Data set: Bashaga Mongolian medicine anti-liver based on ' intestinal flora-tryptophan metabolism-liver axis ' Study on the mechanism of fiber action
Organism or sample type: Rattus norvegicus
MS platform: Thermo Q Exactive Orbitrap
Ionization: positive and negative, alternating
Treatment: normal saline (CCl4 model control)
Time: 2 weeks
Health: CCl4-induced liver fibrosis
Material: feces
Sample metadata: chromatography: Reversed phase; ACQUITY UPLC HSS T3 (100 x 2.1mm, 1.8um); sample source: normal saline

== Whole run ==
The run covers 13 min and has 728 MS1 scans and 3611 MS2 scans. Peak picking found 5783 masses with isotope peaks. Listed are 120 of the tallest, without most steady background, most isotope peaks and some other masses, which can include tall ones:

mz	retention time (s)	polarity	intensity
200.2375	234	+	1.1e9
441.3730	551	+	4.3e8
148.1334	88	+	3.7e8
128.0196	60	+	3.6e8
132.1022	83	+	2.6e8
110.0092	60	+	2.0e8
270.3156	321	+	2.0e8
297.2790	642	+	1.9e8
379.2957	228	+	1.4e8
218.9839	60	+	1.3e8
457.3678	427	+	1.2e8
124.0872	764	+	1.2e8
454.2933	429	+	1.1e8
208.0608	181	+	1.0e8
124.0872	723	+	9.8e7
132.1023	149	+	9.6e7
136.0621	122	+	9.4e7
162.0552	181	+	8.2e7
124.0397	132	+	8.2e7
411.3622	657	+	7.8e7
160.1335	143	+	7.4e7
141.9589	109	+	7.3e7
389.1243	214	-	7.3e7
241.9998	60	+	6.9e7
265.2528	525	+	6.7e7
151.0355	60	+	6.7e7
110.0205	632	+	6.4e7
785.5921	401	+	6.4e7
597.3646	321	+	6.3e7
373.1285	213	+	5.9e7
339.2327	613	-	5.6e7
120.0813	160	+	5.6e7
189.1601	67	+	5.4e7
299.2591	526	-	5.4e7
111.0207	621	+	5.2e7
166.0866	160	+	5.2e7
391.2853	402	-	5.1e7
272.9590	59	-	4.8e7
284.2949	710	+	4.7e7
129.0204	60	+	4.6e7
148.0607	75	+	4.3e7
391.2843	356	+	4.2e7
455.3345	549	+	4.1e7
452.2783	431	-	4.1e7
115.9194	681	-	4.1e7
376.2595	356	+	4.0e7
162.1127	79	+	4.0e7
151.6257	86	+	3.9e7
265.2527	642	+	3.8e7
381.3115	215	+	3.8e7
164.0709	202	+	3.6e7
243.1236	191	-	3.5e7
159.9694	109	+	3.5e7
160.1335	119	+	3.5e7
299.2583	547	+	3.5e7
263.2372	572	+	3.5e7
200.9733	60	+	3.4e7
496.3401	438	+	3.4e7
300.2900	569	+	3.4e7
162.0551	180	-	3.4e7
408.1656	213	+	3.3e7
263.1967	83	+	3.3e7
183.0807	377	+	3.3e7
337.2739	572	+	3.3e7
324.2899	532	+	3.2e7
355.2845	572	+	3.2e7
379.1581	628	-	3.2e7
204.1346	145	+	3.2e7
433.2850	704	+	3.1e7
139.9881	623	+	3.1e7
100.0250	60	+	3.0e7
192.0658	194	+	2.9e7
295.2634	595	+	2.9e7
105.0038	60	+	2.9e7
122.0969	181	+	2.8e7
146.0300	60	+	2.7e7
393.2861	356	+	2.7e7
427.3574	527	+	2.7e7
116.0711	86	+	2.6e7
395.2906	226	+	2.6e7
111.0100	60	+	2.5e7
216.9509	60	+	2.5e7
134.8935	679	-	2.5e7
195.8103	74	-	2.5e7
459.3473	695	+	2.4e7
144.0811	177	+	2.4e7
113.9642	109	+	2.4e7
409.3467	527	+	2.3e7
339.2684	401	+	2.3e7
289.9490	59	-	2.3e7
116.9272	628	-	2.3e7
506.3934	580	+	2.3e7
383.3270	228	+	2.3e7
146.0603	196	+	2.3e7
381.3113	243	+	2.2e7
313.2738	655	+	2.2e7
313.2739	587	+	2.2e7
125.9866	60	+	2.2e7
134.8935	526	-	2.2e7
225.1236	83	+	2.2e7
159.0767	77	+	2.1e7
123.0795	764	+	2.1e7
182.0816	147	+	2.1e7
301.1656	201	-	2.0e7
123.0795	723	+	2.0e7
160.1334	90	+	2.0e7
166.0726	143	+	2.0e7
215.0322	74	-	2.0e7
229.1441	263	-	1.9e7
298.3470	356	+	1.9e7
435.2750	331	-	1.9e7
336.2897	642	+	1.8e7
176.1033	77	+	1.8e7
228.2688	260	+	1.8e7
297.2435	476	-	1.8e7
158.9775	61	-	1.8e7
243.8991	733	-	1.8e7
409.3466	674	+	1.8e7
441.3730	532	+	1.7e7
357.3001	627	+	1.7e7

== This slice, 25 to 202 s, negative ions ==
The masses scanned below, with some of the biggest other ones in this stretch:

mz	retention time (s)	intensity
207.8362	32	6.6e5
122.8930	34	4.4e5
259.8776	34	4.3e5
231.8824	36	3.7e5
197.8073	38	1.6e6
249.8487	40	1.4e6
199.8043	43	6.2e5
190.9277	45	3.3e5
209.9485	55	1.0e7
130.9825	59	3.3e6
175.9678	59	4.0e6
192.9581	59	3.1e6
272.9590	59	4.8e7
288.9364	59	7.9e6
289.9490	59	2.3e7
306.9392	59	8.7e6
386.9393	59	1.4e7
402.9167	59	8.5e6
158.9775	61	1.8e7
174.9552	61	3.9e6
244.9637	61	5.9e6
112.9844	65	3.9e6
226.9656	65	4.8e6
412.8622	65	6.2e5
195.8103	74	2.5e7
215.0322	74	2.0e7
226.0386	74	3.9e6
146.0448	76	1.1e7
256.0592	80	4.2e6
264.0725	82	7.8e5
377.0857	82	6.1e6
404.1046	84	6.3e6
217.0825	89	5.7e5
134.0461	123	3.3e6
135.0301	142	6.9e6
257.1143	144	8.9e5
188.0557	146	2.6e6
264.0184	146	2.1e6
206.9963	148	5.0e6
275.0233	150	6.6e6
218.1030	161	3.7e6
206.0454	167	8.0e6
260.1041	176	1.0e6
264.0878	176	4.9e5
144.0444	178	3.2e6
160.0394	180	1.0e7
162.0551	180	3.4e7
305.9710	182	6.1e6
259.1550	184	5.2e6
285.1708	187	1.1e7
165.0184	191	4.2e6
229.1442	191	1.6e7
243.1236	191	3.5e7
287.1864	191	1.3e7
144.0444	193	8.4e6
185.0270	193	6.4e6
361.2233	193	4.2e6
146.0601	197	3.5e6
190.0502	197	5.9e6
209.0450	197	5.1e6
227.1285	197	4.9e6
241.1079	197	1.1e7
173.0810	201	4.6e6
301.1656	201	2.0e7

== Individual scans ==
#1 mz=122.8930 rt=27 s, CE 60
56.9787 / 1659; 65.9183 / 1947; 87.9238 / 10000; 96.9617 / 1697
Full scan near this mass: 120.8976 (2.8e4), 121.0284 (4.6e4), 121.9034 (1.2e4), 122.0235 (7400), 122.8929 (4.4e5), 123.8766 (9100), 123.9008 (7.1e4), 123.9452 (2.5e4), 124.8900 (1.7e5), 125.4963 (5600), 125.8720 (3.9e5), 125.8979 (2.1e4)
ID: Reads as inorganic or metal-containing ion. (p = 0.65)

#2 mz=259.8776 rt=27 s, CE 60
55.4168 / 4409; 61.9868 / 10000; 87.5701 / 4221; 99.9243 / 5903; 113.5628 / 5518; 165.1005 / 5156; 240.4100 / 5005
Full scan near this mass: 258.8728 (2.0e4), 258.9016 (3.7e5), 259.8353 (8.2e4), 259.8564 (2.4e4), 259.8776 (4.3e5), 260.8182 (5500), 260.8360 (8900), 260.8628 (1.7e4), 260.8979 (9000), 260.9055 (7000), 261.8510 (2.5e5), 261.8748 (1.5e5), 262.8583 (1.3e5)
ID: Reads as inorganic or metal-containing ion. This scan alone may not settle the call. (p = 0.78)

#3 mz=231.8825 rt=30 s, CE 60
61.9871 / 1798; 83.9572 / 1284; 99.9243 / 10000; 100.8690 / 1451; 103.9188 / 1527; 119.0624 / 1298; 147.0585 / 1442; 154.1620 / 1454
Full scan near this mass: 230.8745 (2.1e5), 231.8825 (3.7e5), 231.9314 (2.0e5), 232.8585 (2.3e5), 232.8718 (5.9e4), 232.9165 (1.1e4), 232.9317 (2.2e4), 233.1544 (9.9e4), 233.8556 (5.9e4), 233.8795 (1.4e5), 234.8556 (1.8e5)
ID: Reads as inorganic or metal-containing ion. This scan alone may not settle the call. (p = 0.78)

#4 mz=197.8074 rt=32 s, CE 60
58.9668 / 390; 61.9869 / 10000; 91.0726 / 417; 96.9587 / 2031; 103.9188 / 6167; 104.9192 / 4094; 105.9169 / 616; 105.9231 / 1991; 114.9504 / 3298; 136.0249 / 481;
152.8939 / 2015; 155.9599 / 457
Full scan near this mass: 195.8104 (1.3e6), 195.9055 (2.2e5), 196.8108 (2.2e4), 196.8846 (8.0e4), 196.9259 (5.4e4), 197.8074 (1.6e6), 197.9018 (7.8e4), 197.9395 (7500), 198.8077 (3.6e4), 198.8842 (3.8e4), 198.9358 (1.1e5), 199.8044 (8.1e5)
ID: Reads as inorganic or metal-containing ion. (p = 0.80)

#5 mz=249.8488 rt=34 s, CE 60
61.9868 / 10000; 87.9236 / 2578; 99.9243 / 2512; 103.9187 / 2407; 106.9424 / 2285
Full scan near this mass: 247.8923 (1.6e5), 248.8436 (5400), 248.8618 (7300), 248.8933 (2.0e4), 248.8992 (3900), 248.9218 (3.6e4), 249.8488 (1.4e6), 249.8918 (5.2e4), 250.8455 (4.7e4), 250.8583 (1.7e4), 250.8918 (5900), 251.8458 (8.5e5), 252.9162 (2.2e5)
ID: Reads as inorganic or metal-containing ion. This scan alone may not settle the call. (p = 0.78)

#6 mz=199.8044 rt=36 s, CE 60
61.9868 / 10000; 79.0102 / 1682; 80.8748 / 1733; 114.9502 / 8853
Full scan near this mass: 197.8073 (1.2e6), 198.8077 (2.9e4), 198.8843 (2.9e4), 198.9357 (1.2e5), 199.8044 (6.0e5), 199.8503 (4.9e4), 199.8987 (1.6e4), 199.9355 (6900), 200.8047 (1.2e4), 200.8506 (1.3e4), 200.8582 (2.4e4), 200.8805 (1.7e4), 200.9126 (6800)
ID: Reads as inorganic or metal-containing ion. (p = 0.65)

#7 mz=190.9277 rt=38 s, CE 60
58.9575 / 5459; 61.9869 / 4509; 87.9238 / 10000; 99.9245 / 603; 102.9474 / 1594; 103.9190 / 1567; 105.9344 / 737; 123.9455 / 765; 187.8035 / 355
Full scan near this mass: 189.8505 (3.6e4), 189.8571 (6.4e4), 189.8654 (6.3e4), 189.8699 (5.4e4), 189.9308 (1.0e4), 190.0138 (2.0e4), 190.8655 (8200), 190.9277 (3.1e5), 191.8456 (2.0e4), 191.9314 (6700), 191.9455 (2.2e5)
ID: Reads as inorganic or metal-containing ion. (p = 0.80)

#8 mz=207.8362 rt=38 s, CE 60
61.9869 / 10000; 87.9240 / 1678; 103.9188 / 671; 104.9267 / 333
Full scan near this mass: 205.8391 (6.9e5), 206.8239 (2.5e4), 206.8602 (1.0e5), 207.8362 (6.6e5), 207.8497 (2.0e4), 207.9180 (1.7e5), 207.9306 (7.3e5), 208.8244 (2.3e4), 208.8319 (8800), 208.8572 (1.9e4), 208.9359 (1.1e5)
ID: Reads as inorganic or metal-containing ion. (p = 0.80) The spectrum may be mixed.

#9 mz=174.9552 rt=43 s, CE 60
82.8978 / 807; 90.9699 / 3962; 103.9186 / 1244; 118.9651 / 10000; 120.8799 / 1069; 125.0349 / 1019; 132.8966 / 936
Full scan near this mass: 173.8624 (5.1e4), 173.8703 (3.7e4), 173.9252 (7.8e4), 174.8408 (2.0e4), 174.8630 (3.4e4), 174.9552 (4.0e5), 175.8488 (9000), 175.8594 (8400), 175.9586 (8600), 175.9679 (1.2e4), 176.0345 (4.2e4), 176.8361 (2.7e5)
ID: Reads as inorganic or metal-containing ion. This scan alone may not settle the call. (p = 0.78)

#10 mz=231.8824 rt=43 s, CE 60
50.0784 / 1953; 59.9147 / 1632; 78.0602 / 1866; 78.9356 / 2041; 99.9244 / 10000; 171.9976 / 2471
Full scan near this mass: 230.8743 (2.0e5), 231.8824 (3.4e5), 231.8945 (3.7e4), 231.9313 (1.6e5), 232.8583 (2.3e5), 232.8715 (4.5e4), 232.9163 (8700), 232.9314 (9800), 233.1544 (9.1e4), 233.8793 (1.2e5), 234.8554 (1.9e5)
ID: Reads as inorganic or metal-containing ion. This scan alone may not settle the call. (p = 0.78)

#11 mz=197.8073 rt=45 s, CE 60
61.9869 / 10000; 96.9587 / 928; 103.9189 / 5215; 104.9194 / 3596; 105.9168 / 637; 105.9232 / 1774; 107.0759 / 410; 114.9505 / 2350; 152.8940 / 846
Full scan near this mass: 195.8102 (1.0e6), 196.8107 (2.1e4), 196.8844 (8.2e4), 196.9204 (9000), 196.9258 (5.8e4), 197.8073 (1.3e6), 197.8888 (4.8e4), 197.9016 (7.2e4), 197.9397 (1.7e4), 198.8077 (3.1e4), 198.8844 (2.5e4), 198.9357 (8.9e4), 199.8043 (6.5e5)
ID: Reads as inorganic or metal-containing ion. (p = 0.80)

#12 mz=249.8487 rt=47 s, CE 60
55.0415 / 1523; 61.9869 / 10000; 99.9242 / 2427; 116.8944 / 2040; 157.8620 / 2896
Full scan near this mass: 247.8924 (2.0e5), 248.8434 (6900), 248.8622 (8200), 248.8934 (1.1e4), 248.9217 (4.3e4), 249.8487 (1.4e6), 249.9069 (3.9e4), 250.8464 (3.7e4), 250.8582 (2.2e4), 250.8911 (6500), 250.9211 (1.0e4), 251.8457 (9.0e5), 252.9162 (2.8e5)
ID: Reads as inorganic or metal-containing ion. This scan alone may not settle the call. (p = 0.78)

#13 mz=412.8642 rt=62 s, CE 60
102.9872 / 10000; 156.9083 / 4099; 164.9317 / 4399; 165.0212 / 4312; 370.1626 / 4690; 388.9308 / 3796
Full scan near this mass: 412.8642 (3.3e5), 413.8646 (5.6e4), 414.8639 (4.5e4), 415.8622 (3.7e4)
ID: Reads as inorganic or metal-containing ion. (p = 0.65)

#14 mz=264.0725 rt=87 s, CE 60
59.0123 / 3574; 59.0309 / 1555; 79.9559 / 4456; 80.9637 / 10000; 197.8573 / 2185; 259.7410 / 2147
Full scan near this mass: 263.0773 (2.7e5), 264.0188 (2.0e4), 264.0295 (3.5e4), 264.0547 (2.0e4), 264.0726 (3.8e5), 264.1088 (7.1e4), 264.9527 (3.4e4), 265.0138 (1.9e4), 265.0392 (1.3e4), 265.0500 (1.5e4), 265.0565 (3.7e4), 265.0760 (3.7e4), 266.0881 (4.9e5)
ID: Ion formula probably C9H14NO8-. This ion alone may not settle the call. Much of the strong signal is not assigned to this ion.

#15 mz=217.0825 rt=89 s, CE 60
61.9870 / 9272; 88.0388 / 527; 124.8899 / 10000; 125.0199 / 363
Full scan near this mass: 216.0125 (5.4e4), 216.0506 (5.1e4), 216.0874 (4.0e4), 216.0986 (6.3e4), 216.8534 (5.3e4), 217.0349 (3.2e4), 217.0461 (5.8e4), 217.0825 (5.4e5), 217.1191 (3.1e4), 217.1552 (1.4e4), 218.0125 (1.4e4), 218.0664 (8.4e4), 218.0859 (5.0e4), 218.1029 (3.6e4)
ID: Reads as inorganic or metal-containing ion. (p = 0.80)

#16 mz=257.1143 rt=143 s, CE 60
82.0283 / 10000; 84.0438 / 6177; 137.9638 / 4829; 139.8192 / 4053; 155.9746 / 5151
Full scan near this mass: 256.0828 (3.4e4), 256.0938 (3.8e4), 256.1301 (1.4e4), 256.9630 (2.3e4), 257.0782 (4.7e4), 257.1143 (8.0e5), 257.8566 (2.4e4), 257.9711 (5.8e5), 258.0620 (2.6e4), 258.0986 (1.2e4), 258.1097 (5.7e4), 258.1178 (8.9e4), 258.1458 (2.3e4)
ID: Ion formula probably C11H17N2O5-.

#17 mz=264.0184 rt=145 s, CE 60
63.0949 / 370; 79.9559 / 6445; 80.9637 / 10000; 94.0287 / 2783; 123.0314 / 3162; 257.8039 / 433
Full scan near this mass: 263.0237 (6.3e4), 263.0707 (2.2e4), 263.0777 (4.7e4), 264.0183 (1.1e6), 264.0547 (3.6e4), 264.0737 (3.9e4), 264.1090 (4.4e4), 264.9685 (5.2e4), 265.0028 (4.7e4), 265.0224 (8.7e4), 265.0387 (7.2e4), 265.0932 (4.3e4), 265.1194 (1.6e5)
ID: Reads as inorganic or metal-containing ion. (p = 0.80)

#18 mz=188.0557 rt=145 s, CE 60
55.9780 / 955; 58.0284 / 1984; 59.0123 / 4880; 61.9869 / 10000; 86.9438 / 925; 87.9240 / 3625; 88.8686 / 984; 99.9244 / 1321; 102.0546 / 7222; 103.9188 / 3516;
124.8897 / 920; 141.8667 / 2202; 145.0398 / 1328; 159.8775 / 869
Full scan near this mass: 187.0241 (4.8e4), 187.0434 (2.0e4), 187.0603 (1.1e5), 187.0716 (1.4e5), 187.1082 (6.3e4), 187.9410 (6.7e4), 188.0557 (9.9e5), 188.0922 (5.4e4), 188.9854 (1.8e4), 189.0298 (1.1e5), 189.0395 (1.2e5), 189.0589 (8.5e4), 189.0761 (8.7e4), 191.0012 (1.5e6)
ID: Ion formula probably C7H10NO5-.

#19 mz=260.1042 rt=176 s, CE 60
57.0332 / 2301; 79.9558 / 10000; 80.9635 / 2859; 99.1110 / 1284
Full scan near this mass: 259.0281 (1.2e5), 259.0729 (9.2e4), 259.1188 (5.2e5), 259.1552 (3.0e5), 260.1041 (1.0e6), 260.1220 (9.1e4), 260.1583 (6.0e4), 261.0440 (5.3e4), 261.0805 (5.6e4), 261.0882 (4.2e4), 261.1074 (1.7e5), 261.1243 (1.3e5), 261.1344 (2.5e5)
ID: Ion formula probably C13H14N3O3-. Much of the strong signal is not assigned to this ion.

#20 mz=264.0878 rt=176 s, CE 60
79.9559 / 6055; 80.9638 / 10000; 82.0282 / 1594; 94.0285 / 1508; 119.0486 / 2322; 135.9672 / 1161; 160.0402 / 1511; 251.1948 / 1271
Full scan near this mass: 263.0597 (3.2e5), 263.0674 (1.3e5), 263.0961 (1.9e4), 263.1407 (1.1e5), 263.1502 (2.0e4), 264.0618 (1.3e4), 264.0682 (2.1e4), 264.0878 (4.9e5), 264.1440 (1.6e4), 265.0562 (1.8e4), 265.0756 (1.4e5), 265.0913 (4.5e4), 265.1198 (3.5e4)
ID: Ion formula probably C13H14NO5-. This spectrum alone may not be enough to confirm it. Much of the strong signal is not assigned to this ion.

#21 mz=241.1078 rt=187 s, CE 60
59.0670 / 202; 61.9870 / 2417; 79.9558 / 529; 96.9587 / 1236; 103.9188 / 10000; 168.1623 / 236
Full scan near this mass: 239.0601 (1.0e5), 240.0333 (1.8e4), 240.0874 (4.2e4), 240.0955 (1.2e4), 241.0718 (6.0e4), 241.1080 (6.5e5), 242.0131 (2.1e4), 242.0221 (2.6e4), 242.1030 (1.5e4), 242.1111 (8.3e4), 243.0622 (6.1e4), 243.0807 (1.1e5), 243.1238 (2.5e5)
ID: Reads as inorganic or metal-containing ion. (p = 0.80)

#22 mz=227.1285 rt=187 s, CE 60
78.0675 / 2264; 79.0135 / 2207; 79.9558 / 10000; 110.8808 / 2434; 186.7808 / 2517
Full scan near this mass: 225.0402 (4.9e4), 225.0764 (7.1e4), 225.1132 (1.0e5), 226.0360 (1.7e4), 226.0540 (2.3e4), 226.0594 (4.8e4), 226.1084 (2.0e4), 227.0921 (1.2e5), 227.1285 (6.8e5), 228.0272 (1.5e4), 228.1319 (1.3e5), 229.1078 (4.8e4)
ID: Ion formula probably C12H19O4-. This ion alone may not settle the call. Much of the strong signal is not assigned to this ion.

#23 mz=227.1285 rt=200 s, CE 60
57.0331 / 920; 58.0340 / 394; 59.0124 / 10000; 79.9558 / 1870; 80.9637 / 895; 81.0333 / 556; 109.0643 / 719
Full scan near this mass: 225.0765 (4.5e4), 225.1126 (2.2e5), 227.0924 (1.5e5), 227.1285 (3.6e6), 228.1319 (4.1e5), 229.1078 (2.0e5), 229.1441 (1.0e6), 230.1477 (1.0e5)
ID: Ion formula probably C12H19O4-.

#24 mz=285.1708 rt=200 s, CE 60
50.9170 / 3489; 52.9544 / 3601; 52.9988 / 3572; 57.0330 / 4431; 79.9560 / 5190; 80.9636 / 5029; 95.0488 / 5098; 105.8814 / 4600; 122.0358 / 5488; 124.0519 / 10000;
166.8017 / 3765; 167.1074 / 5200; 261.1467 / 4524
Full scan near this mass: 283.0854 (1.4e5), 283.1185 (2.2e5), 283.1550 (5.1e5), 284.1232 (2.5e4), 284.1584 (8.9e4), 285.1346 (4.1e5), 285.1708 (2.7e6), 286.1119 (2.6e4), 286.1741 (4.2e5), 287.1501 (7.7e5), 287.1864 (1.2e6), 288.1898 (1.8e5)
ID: Ion formula probably C15H25O5-. Much of the strong signal is not assigned to this ion.

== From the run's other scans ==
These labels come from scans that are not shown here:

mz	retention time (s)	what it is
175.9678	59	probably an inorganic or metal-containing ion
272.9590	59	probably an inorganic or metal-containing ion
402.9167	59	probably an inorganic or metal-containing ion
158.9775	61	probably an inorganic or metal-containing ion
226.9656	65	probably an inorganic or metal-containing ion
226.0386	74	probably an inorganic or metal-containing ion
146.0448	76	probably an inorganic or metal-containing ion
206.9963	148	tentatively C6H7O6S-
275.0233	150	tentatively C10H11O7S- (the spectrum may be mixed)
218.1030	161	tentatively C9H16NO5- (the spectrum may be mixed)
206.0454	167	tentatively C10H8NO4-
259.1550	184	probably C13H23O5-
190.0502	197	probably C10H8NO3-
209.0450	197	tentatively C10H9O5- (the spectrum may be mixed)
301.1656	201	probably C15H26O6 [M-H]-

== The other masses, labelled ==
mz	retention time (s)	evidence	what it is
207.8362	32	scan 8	probably an inorganic or metal-containing ion
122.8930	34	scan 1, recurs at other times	probably an inorganic or metal-containing ion (perhaps background, or a peak's tail)
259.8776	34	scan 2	probably an inorganic or metal-containing ion
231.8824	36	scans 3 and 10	probably an inorganic or metal-containing ion
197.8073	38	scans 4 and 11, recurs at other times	probably an inorganic or metal-containing ion (perhaps background, or a peak's tail)
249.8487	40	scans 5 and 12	probably an inorganic or metal-containing ion
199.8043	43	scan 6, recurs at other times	probably an inorganic or metal-containing ion (perhaps background, or a peak's tail)
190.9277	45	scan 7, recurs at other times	probably an inorganic or metal-containing ion (perhaps background, or a peak's tail)
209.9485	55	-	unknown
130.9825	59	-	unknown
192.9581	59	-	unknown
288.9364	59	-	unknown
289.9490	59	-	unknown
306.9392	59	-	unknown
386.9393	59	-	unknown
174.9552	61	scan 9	probably an inorganic or metal-containing ion
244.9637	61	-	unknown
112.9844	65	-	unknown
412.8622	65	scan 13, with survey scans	probably an isotope peak of 410.8632
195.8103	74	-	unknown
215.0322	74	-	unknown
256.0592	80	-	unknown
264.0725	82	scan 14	tentatively C9H14NO8- (the spectrum may be mixed)
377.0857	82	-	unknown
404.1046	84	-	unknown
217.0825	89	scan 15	probably an inorganic or metal-containing ion
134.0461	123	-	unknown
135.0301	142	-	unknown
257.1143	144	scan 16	tentatively C11H17N2O5-
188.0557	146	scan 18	tentatively C7H10NO5-
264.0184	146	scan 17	probably an inorganic or metal-containing ion
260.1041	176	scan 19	tentatively C13H14N3O3- (the spectrum may be mixed)
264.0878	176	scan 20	tentatively C13H14NO5- (the spectrum may be mixed)
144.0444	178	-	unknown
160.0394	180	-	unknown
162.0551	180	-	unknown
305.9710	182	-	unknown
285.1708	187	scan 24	tentatively C15H25O5- (the spectrum may be mixed)
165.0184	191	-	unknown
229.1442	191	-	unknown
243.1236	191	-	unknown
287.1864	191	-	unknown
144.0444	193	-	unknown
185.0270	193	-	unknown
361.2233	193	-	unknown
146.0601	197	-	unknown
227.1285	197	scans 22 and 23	tentatively C12H19O4- (the spectrum may be mixed)
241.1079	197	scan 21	probably an inorganic or metal-containing ion
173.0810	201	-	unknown